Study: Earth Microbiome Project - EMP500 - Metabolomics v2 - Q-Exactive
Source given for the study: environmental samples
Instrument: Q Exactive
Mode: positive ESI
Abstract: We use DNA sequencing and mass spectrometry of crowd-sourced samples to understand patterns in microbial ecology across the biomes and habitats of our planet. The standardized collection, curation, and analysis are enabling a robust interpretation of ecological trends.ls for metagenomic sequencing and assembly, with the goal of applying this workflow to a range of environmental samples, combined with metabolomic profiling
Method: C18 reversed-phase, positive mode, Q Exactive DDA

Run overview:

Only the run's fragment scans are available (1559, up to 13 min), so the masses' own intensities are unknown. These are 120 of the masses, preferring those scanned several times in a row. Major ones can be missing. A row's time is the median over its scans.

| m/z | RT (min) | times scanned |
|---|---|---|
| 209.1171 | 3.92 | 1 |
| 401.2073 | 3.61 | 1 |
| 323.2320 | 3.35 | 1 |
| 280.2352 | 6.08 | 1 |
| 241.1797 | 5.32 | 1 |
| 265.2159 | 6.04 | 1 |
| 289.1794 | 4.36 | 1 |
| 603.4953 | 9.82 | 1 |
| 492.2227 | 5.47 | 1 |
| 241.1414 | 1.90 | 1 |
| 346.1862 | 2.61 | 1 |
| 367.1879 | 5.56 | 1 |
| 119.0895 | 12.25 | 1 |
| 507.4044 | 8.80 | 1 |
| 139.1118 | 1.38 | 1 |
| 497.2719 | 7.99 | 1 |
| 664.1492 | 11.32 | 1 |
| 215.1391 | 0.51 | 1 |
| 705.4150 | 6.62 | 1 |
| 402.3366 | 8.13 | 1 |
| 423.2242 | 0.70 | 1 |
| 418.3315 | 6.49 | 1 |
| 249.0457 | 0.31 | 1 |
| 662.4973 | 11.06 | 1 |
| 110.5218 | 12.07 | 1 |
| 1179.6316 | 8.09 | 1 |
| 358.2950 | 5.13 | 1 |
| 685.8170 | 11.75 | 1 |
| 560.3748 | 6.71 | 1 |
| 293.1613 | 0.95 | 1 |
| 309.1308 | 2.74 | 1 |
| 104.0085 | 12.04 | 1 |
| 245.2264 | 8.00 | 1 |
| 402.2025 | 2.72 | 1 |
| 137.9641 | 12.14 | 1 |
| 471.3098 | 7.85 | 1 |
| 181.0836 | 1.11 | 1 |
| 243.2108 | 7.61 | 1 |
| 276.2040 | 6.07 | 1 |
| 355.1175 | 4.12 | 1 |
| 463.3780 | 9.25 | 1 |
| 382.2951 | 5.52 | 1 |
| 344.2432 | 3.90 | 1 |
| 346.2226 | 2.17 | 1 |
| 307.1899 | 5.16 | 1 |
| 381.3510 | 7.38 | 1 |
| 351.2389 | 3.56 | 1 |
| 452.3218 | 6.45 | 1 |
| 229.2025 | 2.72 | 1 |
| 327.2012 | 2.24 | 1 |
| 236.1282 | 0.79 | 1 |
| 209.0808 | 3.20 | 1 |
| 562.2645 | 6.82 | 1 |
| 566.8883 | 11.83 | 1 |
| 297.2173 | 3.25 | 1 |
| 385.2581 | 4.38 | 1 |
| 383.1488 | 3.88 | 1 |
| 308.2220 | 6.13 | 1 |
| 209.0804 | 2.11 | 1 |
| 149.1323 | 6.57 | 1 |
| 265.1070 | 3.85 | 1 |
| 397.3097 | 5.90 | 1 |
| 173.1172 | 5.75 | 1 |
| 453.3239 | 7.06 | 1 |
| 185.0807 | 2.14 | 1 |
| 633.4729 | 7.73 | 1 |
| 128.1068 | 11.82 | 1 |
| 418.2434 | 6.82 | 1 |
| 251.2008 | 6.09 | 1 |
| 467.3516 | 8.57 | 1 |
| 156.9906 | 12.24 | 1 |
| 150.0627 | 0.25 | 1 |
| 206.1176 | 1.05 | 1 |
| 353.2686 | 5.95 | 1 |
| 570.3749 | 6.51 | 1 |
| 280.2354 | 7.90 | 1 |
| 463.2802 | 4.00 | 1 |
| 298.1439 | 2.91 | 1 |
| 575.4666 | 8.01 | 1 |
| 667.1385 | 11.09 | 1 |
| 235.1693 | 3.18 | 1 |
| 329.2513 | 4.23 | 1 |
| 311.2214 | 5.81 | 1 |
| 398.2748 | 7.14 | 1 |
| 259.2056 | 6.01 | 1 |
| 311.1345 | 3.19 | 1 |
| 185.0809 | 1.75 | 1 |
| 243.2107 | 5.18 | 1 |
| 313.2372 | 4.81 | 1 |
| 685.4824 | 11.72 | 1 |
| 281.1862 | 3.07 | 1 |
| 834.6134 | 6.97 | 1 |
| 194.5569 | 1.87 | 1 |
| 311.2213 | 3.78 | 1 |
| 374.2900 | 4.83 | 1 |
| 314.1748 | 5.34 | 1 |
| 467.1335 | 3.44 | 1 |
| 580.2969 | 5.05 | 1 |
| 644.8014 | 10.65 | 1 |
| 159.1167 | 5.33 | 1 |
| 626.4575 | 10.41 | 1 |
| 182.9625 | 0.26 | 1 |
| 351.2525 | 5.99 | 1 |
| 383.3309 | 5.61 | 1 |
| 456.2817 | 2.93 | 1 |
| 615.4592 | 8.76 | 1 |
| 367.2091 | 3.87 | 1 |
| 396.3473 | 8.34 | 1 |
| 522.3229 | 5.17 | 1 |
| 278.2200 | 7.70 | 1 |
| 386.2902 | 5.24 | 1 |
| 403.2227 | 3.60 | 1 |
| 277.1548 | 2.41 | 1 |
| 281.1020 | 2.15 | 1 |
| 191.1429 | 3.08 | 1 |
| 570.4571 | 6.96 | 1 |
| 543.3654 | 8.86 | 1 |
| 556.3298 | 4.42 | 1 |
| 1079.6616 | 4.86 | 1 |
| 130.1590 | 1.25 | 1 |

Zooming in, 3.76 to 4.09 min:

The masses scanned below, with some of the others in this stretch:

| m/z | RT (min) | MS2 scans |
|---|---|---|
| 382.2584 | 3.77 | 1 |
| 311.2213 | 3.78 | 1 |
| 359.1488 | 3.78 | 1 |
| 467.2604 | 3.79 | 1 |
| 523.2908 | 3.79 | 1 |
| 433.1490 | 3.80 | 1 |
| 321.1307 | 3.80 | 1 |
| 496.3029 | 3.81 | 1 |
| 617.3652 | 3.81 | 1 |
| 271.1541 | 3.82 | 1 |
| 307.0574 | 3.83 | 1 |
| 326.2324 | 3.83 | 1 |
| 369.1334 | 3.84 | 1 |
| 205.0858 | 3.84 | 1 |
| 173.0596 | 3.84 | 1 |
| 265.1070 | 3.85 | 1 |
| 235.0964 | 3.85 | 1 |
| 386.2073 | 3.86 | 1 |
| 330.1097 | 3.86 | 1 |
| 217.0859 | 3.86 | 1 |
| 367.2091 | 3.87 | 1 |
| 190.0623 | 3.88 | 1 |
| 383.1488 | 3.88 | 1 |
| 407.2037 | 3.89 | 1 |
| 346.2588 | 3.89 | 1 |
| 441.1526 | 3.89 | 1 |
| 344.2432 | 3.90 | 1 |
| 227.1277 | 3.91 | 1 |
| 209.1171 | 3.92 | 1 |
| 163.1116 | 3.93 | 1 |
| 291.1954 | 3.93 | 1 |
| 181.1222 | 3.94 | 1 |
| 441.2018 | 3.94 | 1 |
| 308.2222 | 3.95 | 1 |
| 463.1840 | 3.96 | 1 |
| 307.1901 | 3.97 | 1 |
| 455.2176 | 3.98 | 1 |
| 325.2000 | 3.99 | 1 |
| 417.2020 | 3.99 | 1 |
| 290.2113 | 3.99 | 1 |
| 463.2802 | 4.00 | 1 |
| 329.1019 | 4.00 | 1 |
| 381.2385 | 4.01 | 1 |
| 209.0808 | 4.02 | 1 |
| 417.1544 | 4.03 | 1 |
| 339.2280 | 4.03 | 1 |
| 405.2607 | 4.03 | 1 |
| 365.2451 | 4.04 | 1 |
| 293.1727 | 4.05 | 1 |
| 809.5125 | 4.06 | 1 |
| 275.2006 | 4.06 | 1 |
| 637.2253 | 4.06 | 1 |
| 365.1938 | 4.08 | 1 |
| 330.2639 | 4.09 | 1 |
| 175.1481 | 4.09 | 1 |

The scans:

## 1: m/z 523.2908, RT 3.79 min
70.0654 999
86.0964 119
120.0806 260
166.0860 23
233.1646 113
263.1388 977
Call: Ion formula C29H39N4O5+; adduct and structure open.
Fragment ions: 70.0654 C4H8N+; 86.0964 C5H12N+; 120.0806 C8H10N+; 233.1646 C14H21N2O+; 263.1388 C14H19N2O3+

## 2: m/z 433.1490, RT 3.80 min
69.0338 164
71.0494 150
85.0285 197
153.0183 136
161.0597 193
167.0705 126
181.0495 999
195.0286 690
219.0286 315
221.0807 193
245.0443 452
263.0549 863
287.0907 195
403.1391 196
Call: Formula C22H24O9 ([M+H]+), rings plus double bonds: 11. No structure assigned.
Fragment ions: 69.0338 C4H5O+; 71.0494 C4H7O+; 85.0285 C4H5O2+; 153.0183 C7H5O4+; 161.0597 C10H9O2+; 167.0705 C9H11O3+; 181.0495 C9H9O4+; 195.0286 C9H7O5+; 219.0286 C11H7O5+; 221.0807 C12H13O4+; 245.0443 C13H9O5+; 263.0549 C13H11O6+; 287.0907 C16H15O5+; 403.1391 C21H23O8+ loss of CH2O

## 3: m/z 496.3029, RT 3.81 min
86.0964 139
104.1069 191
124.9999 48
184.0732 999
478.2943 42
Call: [M+H]+ of PC 15:0, C23H46NO8P.
Fragment ions: 86.0964 C5H12N+; 104.1069 C5H14NO+; 124.9999 C2H6O4P+; 184.0732 C5H15NO4P+

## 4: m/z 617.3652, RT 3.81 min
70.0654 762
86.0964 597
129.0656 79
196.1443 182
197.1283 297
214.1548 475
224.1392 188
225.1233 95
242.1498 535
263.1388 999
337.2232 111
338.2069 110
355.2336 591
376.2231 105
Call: Likely formula C31H48N6O7 ([M+H]+, ion C31H49N6O7+). Class: Polypeptides.
Fragment ions: 70.0654 C4H8N+; 86.0964 C5H12N+; 129.0656 C5H9N2O2+; 196.1443 C10H18N3O+; 197.1283 C10H17N2O2+; 214.1548 C10H20N3O2+; 224.1392 C11H18N3O2+; 225.1233 C11H17N2O3+; 242.1498 C11H20N3O3+; 263.1388 C14H19N2O3+; 337.2232 C17H29N4O3+; 338.2069 C17H28N3O4+; 355.2336 C17H31N4O4+; 376.2231 C20H30N3O4+

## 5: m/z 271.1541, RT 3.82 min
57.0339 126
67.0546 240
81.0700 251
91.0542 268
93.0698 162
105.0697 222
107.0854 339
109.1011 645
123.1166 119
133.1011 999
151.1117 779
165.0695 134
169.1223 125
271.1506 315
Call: Ion formula C14H23O5+; adduct and structure open.
Fragment ions: 57.0339 C3H5O+; 67.0546 C5H7+; 81.0700 C6H9+; 91.0542 C7H7+; 93.0698 C7H9+; 105.0697 C8H9+; 107.0854 C8H11+; 109.1011 C8H13+; 123.1166 C9H15+; 133.1011 C10H13+; 151.1117 C10H15O+; 169.1223 C10H17O2+

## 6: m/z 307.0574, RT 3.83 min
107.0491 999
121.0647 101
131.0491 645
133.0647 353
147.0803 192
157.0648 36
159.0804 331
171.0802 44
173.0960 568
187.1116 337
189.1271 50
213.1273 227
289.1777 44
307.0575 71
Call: Ion formula C16H12NaO5+; adduct and structure open. This ion alone may not settle the call.
Fragment ions: 107.0491 C7H7O+; 121.0647 C8H9O+; 131.0491 C9H7O+; 133.0647 C9H9O+; 171.0802 C12H11O+; 307.0575 C16H12NaO5+ precursor

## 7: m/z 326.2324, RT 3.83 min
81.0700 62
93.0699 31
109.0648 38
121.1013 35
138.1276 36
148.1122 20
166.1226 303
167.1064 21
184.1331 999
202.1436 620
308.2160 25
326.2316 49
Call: Ion formula C18H32NO4+; adduct and structure open.
Fragment ions: 81.0700 C6H9+; 166.1226 C10H16NO+; 184.1331 C10H18NO2+; 202.1436 C10H20NO3+; 326.2316 C18H32NO4+ precursor

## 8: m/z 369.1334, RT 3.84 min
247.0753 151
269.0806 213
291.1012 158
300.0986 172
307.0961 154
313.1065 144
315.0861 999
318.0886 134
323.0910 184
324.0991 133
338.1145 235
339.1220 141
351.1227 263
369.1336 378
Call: Ion formula C21H21O6+; adduct and structure open.
Fragment ions: 247.0753 C17H11O2+; 269.0806 C16H13O4+; 291.1012 C19H15O3+ loss of C2H6O3; 300.0986 C17H16O5+•; 307.0961 C19H15O4+ loss of C2H6O2; 313.1065 C18H17O5+ loss of C3H4O; 315.0861 C17H15O6+ loss of C4H6; 318.0886 C20H14O4+•; 323.0910 C19H15O5+ loss of C2H6O; 324.0991 C19H16O5+•; 338.1145 C20H18O5+•; 339.1220 C20H19O5+ loss of CH2O; 351.1227 C21H19O5+ loss of H2O; 369.1336 C21H21O6+ precursor

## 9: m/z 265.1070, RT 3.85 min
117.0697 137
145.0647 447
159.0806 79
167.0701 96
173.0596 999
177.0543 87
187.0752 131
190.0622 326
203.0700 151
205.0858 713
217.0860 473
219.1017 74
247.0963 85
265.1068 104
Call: Ion formula C14H17O5+; adduct and structure open.
Fragment ions: 117.0697 C9H9+; 145.0647 C10H9O+; 159.0806 C11H11O+; 167.0701 C9H11O3+ loss of C5H6O2; 173.0596 C11H9O2+ loss of C3H8O3; 177.0543 C10H9O3+ loss of C4H8O2; 187.0752 C12H11O2+ loss of C2H6O3; 190.0622 C11H10O3+•; 203.0700 C12H11O3+ loss of C2H6O2; 205.0858 C12H13O3+ loss of C2H4O2; 217.0860 C13H13O3+ loss of CH4O2; 219.1017 C13H15O3+ loss of CH2O2; 247.0963 C14H15O4+ loss of H2O; 265.1068 C14H17O5+ precursor

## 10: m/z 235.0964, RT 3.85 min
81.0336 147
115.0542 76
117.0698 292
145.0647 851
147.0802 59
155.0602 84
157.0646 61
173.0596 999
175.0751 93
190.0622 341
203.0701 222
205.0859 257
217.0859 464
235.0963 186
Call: Likely formula C13H14O4 ([M+H]+, ion C13H15O4+).
Fragment ions: 81.0336 C5H5O+; 115.0542 C9H7+; 117.0698 C9H9+; 145.0647 C10H9O+ loss of C3H6O3; 147.0802 C10H11O+ loss of C3H4O3; 157.0646 C11H9O+ loss of C2H6O3; 173.0596 C11H9O2+ loss of C2H6O2; 175.0751 C11H11O2+ loss of C2H4O2; 190.0622 C11H10O3+•; 203.0701 C12H11O3+ loss of CH4O; 205.0859 C12H13O3+ loss of CH2O; 217.0859 C13H13O3+ loss of H2O; 235.0963 C13H15O4+ precursor

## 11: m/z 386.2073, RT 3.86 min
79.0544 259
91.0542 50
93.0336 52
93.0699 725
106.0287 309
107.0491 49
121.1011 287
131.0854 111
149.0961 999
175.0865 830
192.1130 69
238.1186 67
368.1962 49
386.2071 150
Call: Likely formula C21H27N3O4 ([M+H]+, ion C21H28N3O4+).
Fragment ions: 79.0544 C6H7+; 91.0542 C7H7+; 93.0336 C6H5O+; 93.0699 C7H9+; 106.0287 C6H4NO+; 107.0491 C7H7O+; 121.1011 C9H13+; 131.0854 C10H11+; 149.0961 C10H13O+; 175.0865 C10H11N2O+; 192.1130 C10H14N3O+; 238.1186 C11H16N3O3+; 368.1962 C21H26N3O3+ loss of H2O; 386.2071 C21H28N3O4+ precursor

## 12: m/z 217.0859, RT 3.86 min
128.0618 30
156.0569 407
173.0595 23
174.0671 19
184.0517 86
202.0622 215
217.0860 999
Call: Elutes with scan 10, and the two masses fit one molecule, C13H14O4, as [M+H]+ there and [M+H-H2O]+ here. So this ion is probably C13H13O3+.
Fragment ions: 156.0569 C11H8O+•; 173.0595 C11H9O2+ loss of C2H4O; 184.0517 C12H8O2+•; 202.0622 C12H10O3+•; 217.0860 C13H13O3+ precursor

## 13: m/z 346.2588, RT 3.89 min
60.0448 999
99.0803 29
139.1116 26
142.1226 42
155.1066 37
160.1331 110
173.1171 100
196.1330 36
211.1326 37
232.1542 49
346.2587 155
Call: Ion formula probably C18H36NO5+. This ion alone may not settle the call.
Fragment ions: 60.0448 C2H6NO+; 142.1226 C8H16NO+; 160.1331 C8H18NO2+; 173.1171 C9H17O3+; 232.1542 C11H22NO4+; 346.2587 C18H36NO5+ precursor

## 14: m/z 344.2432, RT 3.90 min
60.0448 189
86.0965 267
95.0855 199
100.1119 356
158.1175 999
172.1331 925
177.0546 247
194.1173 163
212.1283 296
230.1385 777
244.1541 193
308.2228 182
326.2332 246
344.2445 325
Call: Ion formula C18H34NO5+; adduct and structure open.
Fragment ions: 60.0448 C2H6NO+; 86.0965 C5H12N+; 95.0855 C7H11+; 100.1119 C6H14N+; 158.1175 C8H16NO2+; 172.1331 C9H18NO2+; 177.0546 C10H9O3+; 212.1283 C11H18NO3+; 230.1385 C11H20NO4+; 244.1541 C12H22NO4+; 308.2228 C18H30NO3+ loss of 2 H2O; 326.2332 C18H32NO4+ loss of H2O; 344.2445 C18H34NO5+ precursor

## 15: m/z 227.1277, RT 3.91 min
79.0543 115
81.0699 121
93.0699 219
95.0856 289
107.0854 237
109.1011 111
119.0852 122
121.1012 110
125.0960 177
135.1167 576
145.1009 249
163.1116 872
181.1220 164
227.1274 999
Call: Likely formula C12H18O4 ([M+H]+, ion C12H19O4+).
Fragment ions: 79.0543 C6H7+; 81.0699 C6H9+; 93.0699 C7H9+; 95.0856 C7H11+; 107.0854 C8H11+; 109.1011 C8H13+; 119.0852 C9H11+; 121.1012 C9H13+; 125.0960 C8H13O+; 135.1167 C10H15+ loss of C2H4O4; 145.1009 C11H13+; 163.1116 C11H15O+ loss of CH2O2 + H2O; 181.1220 C11H17O2+ loss of CH2O2; 227.1274 C12H19O4+ precursor

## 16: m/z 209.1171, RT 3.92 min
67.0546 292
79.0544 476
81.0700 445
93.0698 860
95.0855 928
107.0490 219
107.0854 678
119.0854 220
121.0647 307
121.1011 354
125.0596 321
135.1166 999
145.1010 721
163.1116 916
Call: Comes out with scan 15, and the two masses fit one molecule, C12H18O4, as [M+H]+ there and [M+H-H2O]+ here. So this ion is probably C12H17O3+.
Fragment ions: 67.0546 C5H7+; 79.0544 C6H7+; 81.0700 C6H9+; 93.0698 C7H9+; 95.0855 C7H11+; 107.0490 C7H7O+; 107.0854 C8H11+; 119.0854 C9H11+ loss of C3H6O3; 121.0647 C8H9O+ loss of C4H8O2; 121.1011 C9H13+ loss of C3H4O3; 125.0596 C7H9O2+ loss of C5H8O; 135.1166 C10H15+ loss of C2H2O3; 145.1010 C11H13+ loss of CH2O2 + H2O; 163.1116 C11H15O+ loss of CH2O2

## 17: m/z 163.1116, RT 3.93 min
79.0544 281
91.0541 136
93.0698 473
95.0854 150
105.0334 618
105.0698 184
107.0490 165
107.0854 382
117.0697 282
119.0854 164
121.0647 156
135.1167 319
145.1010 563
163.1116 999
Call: Ion formula C11H15O+; adduct and structure open.
Fragment ions: 79.0544 C6H7+ loss of C5H8O; 91.0541 C7H7+ loss of C4H8O; 93.0698 C7H9+ loss of C4H6O; 95.0854 C7H11+ loss of C4H4O; 105.0334 C7H5O+ loss of C4H10; 105.0698 C8H9+ loss of C3H6O; 107.0490 C7H7O+ loss of C4H8; 107.0854 C8H11+ loss of C3H4O; 117.0697 C9H9+ loss of C2H6O; 119.0854 C9H11+ loss of C2H4O; 121.0647 C8H9O+ loss of C3H6; 135.1167 C10H15+ loss of CO; 145.1010 C11H13+ loss of H2O; 163.1116 C11H15O+ precursor

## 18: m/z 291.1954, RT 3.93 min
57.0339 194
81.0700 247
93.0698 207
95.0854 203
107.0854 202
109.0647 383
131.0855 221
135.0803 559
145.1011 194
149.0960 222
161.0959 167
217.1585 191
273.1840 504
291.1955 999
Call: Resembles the [M+H-2H2O]+ spectrum of FA 18:2;O3 (m/z 293.2111); the precursor differs by -H2. Ion formula C18H27O3+. Treat the relationship as a lead only.
Fragment ions: 81.0700 C6H9+; 93.0698 C7H9+; 95.0854 C7H11+; 107.0854 C8H11+; 109.0647 C7H9O+; 131.0855 C10H11+; 135.0803 C9H11O+; 145.1011 C11H13+; 149.0960 C10H13O+; 161.0959 C11H13O+; 273.1840 C18H25O2+ loss of H2O; 291.1955 C18H27O3+ precursor

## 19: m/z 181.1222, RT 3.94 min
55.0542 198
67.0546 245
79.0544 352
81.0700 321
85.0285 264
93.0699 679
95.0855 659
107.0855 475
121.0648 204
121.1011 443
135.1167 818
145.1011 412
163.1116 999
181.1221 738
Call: Tentative: Dihydroactinidiolide (C11H16O2, [M+H]+), CC1(C)CCCC2(C)OC(=O)C=C12, or a close isomer. Class: Organoheterocyclic compounds / Benzofurans.
Fragment ions: 55.0542 C4H7+; 67.0546 C5H7+; 79.0544 C6H7+; 81.0700 C6H9+; 93.0699 C7H9+ loss of C4H8O2; 95.0855 C7H11+ loss of C4H6O2; 107.0855 C8H11+ loss of C3H6O2; 121.0648 C8H9O+ loss of C3H8O; 121.1011 C9H13+ loss of C2H4O2; 135.1167 C10H15+ loss of CH2O2; 145.1011 C11H13+ loss of 2 H2O; 163.1116 C11H15O+ loss of H2O; 181.1221 C11H17O2+ precursor

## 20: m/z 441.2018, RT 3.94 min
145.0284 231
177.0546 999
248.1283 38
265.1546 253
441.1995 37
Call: Level 3: C24H28N2O6 | [M+H]+ | Diferuloyl putrescine or isomer | COc1cc(C=CC(=O)NCCCCNC(=O)C=Cc2ccc(O)c(OC)c2)ccc1O. Belongs to Benzenoids > Phenols.
Fragment ions: 145.0284 C9H5O2+; 177.0546 C10H9O3+; 248.1283 C14H18NO3+; 265.1546 C14H21N2O3+; 441.1995 C24H29N2O6+ precursor

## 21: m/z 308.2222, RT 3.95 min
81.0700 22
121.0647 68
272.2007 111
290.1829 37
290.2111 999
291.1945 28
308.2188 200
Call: Ion formula C18H30NO3+; adduct and structure open.
Fragment ions: 121.0647 C8H9O+; 272.2007 C18H26NO+ loss of 2 H2O; 290.2111 C18H28NO2+ loss of H2O; 308.2188 C18H30NO3+ precursor

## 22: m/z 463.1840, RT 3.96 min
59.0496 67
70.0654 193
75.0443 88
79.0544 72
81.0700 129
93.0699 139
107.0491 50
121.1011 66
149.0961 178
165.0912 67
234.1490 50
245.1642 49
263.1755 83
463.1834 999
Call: Appears at about the same time as scan 20, and the two masses fit one molecule, C24H28N2O6, as [M+H]+ there and [M+Na]+ here. [M+Na]+ of C24H28N2O6, probably Diferuloyl putrescine, COc1cc(C=CC(=O)NCCCCNC(=O)C=Cc2ccc(O)c(OC)c2)ccc1O. Class: Cinnamic acids and derivatives. This ion alone may not settle the call.
Fragment ions: 59.0496 C3H7O+; 70.0654 C4H8N+; 75.0443 C3H7O2+; 79.0544 C6H7+; 81.0700 C6H9+; 93.0699 C7H9+; 107.0491 C7H7O+; 121.1011 C9H13+; 149.0961 C10H13O+; 165.0912 C10H13O2+; 234.1490 C14H20NO2+; 245.1642 C15H21N2O+; 263.1755 C15H23N2O2+; 463.1834 C24H28N2NaO6+ precursor

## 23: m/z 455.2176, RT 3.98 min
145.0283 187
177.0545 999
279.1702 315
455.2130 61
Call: Likely formula C25H30N2O6 ([M+H]+, ion C25H31N2O6+). Class: Cinnamic acids and derivatives.
Candidates for C25H30N2O6 [M+H]+, with the chance of each: COc1cc(C=CC(=O)NCCCCCNC(=O)C=Cc2ccc(O)c(OC)c2)ccc1O (in silico), p=21%; not listed, p=79%
Fragment ions: 145.0283 C9H5O2+; 177.0545 C10H9O3+; 279.1702 C15H23N2O3+; 455.2130 C25H31N2O6+ precursor

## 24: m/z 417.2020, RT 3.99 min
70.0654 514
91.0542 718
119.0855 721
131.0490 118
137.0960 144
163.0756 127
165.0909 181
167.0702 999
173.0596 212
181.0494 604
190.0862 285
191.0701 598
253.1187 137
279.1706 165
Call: Ion formula probably C22H29N2O6+.
Fragment ions: 70.0654 C4H8N+; 91.0542 C7H7+; 119.0855 C9H11+; 131.0490 C9H7O+; 137.0960 C9H13O+; 163.0756 C10H11O2+; 165.0909 C10H13O2+; 167.0702 C9H11O3+; 173.0596 C11H9O2+; 181.0494 C9H9O4+; 190.0862 C11H12NO2+; 191.0701 C11H11O3+; 253.1187 C12H17N2O4+; 279.1706 C15H23N2O3+

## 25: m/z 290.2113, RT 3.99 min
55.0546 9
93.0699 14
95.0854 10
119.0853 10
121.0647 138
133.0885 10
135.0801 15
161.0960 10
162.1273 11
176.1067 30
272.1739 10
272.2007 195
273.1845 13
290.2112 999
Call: Ion formula C18H28NO2+; adduct and structure open.
Fragment ions: 55.0546 C4H7+; 93.0699 C7H9+; 95.0854 C7H11+; 119.0853 C9H11+; 121.0647 C8H9O+; 135.0801 C9H11O+; 161.0960 C11H13O+; 162.1273 C11H16N+; 176.1067 C11H14NO+; 272.2007 C18H26NO+ loss of H2O; 273.1845 C18H25O2+ loss of NH3; 290.2112 C18H28NO2+ precursor

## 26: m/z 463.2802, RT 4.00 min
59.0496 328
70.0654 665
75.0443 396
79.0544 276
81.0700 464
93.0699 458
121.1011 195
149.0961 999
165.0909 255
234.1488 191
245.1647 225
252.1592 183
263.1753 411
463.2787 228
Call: Ion formula C25H39N2O6+; adduct and structure open.
Fragment ions: 59.0496 C3H7O+; 70.0654 C4H8N+; 75.0443 C3H7O2+; 79.0544 C6H7+; 81.0700 C6H9+; 93.0699 C7H9+; 121.1011 C9H13+; 149.0961 C10H13O+; 165.0909 C10H13O2+; 234.1488 C14H20NO2+; 245.1647 C15H21N2O+; 252.1592 C14H22NO3+; 263.1753 C15H23N2O2+; 463.2787 C25H39N2O6+ precursor

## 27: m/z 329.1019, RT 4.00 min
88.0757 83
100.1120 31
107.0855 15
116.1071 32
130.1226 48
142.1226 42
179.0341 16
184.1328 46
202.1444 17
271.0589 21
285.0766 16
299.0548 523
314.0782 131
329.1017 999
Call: Ion formula probably C18H17O6+.
Candidates for C18H16O6 [M+H]+, with the chance of each: 2-(3-hydroxy-4-methoxyphenyl)-7,8-dimethoxychromen-4-one, COc1ccc(-c2cc(=O)c3ccc(OC)c(OC)c3o2)cc1O, p=6%; COc1ccc(-c2cc(=O)c3c(OC)c(O)c(OC)cc3o2)cc1, p=4%; not listed, p=90%
Fragment ions: 299.0548 C16H11O6+ loss of C2H6; 314.0782 C17H14O6+•; 329.1017 C18H17O6+ precursor

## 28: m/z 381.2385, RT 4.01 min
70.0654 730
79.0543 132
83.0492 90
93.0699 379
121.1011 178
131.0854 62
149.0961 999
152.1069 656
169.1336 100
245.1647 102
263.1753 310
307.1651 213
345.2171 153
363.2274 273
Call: Likely formula C20H32N2O5 ([M+H]+, ion C20H33N2O5+).
Fragment ions: 70.0654 C4H8N+; 79.0543 C6H7+; 83.0492 C5H7O+; 93.0699 C7H9+; 121.1011 C9H13+; 131.0854 C10H11+; 149.0961 C10H13O+; 152.1069 C9H14NO+; 169.1336 C9H17N2O+; 245.1647 C15H21N2O+; 263.1753 C15H23N2O2+; 307.1651 C16H23N2O4+ loss of C4H10O; 345.2171 C20H29N2O3+ loss of 2 H2O; 363.2274 C20H31N2O4+ loss of H2O

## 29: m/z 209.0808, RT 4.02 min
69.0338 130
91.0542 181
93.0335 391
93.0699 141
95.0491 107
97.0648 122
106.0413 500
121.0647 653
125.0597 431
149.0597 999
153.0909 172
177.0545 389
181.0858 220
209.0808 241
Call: Ion formula C11H13O4+; adduct and structure open.
Fragment ions: 69.0338 C4H5O+; 91.0542 C7H7+; 93.0335 C6H5O+; 93.0699 C7H9+; 95.0491 C6H7O+; 97.0648 C6H9O+; 106.0413 C7H6O+•; 121.0647 C8H9O+ loss of C3H4O3; 125.0597 C7H9O2+ loss of C4H4O2; 149.0597 C9H9O2+ loss of C2H4O2; 153.0909 C9H13O2+ loss of C2O2; 177.0545 C10H9O3+ loss of CH4O; 181.0858 C10H13O3+ loss of CO; 209.0808 C11H13O4+ precursor

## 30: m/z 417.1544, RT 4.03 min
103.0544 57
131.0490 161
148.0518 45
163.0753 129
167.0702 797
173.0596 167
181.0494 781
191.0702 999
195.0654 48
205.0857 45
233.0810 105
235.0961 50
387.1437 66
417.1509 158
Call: Ion formula C22H25O8+; adduct and structure open. Class: Furanoid lignans.
Fragment ions: 103.0544 C8H7+; 131.0490 C9H7O+; 163.0753 C10H11O2+; 167.0702 C9H11O3+; 173.0596 C11H9O2+; 181.0494 C9H9O4+; 191.0702 C11H11O3+; 195.0654 C10H11O4+; 205.0857 C12H13O3+; 233.0810 C13H13O4+; 235.0961 C13H15O4+; 387.1437 C21H23O7+ loss of CH2O; 417.1509 C22H25O8+ precursor

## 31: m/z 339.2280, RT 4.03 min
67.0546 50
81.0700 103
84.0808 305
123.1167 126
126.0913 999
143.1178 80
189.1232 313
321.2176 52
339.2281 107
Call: Likely formula C18H30N2O4 ([M+H]+, ion C18H31N2O4+). Class: Carboxylic acids and derivatives.
Fragment ions: 67.0546 C5H7+; 81.0700 C6H9+; 84.0808 C5H10N+; 123.1167 C9H15+; 126.0913 C7H12NO+; 143.1178 C7H15N2O+; 189.1232 C8H17N2O3+; 321.2176 C18H29N2O3+ loss of H2O; 339.2281 C18H31N2O4+ precursor

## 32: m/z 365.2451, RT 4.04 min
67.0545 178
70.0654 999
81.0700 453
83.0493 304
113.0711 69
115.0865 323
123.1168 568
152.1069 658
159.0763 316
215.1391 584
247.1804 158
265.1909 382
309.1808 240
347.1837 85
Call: Ion formula probably C20H33N2O4+.
Fragment ions: 67.0545 C5H7+; 70.0654 C4H8N+; 81.0700 C6H9+; 83.0493 C5H7O+; 113.0711 C5H9N2O+; 115.0865 C5H11N2O+; 123.1168 C9H15+; 152.1069 C9H14NO+; 159.0763 C6H11N2O3+; 215.1391 C10H19N2O3+; 247.1804 C15H23N2O+; 265.1909 C15H25N2O2+; 309.1808 C16H25N2O4+ loss of C4H8

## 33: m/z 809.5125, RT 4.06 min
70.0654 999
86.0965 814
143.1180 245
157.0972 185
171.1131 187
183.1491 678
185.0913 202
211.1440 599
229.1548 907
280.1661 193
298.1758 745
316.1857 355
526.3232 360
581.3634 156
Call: Tentatively CCC(C)C(NC(=O)C(N)CO)C(=O)NC(C(=O)N1CCCC1C(=O)NCC(=O)NC(CC(C)C)C(=O)N1CCCC1C(=O)NC(CC(C)C)C(=O)O)C(C)CC or a related isomer (C39H68N8O10, [M+H]+).
Fragment ions: 70.0654 C4H8N+; 86.0965 C5H12N+; 143.1180 C7H15N2O+; 157.0972 C7H13N2O2+; 171.1131 C8H15N2O2+; 183.1491 C10H19N2O+; 185.0913 C8H13N2O3+; 211.1440 C11H19N2O2+; 229.1548 C11H21N2O3+; 280.1661 C14H22N3O3+; 298.1758 C14H24N3O4+; 316.1857 C14H26N3O5+; 526.3232 C25H44N5O7+

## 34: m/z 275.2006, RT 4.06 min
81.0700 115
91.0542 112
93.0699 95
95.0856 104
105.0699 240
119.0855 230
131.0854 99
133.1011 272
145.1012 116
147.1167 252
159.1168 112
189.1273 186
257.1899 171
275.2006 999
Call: Ion formula C18H27O2+; adduct and structure open. Class: Fatty Acyls.
Fragment ions: 81.0700 C6H9+; 91.0542 C7H7+; 93.0699 C7H9+; 95.0856 C7H11+; 105.0699 C8H9+; 119.0855 C9H11+; 131.0854 C10H11+; 133.1011 C10H13+; 145.1012 C11H13+; 147.1167 C11H15+; 159.1168 C12H15+; 189.1273 C13H17O+ loss of C5H10O; 257.1899 C18H25O+ loss of H2O; 275.2006 C18H27O2+ precursor

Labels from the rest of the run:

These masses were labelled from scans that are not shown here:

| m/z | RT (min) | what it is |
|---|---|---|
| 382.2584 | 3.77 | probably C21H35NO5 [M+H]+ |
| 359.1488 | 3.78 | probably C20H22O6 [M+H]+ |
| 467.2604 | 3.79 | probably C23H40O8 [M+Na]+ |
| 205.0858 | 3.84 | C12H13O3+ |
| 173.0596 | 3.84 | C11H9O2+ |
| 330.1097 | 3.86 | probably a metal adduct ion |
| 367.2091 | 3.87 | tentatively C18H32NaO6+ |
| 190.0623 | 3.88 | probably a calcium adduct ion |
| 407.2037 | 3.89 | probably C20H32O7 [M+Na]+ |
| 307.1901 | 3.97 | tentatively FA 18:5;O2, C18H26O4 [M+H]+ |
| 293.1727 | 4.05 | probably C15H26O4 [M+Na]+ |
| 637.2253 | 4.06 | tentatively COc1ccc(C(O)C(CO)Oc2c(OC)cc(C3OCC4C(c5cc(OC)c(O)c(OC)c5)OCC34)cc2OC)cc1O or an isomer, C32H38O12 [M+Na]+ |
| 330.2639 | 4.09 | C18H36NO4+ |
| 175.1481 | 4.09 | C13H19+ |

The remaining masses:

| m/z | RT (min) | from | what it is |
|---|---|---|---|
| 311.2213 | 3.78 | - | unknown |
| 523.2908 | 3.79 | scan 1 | C29H39N4O5+ |
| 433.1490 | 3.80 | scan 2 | probably C22H24O9 [M+H]+ |
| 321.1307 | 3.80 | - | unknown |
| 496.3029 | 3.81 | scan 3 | PC 15:0, C23H46NO8P [M+H]+ |
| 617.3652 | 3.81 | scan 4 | probably C31H48N6O7 [M+H]+ |
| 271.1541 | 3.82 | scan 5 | C14H23O5+ |
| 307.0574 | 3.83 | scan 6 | probably C16H12NaO5+ |
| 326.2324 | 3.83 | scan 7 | C18H32NO4+ |
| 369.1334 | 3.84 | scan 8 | C21H21O6+ |
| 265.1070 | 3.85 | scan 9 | C14H17O5+ |
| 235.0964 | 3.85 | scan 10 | probably C13H14O4 [M+H]+ |
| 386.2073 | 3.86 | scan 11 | probably C21H27N3O4 [M+H]+ |
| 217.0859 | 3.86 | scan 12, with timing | probably [M+H-H2O]+ of the molecule that gives 235.0964 (C13H14O4) |
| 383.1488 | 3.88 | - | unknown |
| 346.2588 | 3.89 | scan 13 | tentatively C18H36NO5+ |
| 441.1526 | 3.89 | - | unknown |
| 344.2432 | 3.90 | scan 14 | C18H34NO5+ |
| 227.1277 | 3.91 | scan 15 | probably C12H18O4 [M+H]+ |
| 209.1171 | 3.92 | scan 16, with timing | probably [M+H-H2O]+ of the molecule that gives 227.1277 (C12H18O4) |
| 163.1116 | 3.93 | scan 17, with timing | probably [M+H-H2O]+ of the molecule that gives 181.1222 (tentatively Dihydroactinidiolide or an isomer) |
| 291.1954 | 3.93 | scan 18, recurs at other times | C18H27O3+ (perhaps background, or a peak's tail) |
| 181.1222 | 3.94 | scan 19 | tentatively Dihydroactinidiolide or an isomer, C11H16O2 [M+H]+ |
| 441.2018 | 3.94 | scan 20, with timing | probably [M+H]+ of the molecule that gives 463.1840 (likely Diferuloyl putrescine) |
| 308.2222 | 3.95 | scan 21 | C18H30NO3+ |
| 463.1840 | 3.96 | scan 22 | likely Diferuloyl putrescine, C24H28N2O6 [M+Na]+ |
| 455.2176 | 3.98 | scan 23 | probably C25H30N2O6 [M+H]+ |
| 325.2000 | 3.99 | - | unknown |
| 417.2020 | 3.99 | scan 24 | tentatively C22H29N2O6+ |
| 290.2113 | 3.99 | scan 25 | C18H28NO2+ |
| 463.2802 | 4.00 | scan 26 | C25H39N2O6+ |
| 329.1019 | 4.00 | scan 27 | tentatively C18H17O6+ |
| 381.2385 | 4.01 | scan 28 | probably C20H32N2O5 [M+H]+ |
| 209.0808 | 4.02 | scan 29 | C11H13O4+ |
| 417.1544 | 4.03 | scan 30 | C22H25O8+ |
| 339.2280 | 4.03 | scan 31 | probably C18H30N2O4 [M+H]+ |
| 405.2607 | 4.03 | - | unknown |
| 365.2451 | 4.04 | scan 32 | tentatively C20H33N2O4+ |
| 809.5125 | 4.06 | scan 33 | tentatively CCC(C)C(NC(=O)C(N)CO)C(=O)NC(C(=O)N1CCCC1C(=O)NCC(=O)NC(CC(C)C)C(=O)N1CCCC1C(=O)NC(CC(C)C)C(=O)O)C(C)CC or an isomer, C39H68N8O10 [M+H]+ |
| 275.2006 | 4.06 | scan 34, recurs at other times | C18H27O2+ (perhaps background, or a peak's tail) |
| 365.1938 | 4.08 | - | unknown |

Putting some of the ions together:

- At 3.85 min, 2 masses probably come from one molecule, C13H14O4: 235.0964 [M+H]+ and 217.0859 [M+H-H2O]+.
- At 3.91 min, 2 masses probably come from one molecule, C12H18O4: 227.1277 [M+H]+ and 209.1171 [M+H-H2O]+.
- At 3.94 min, 2 masses probably come from one molecule, tentatively Dihydroactinidiolide or an isomer (C11H16O2): 181.1222 [M+H]+ and 163.1116 [M+H-H2O]+.
- At 3.96 min, 2 masses probably come from one molecule, likely Diferuloyl putrescine (C24H28N2O6): 463.1840 [M+Na]+ and 441.2018 [M+H]+.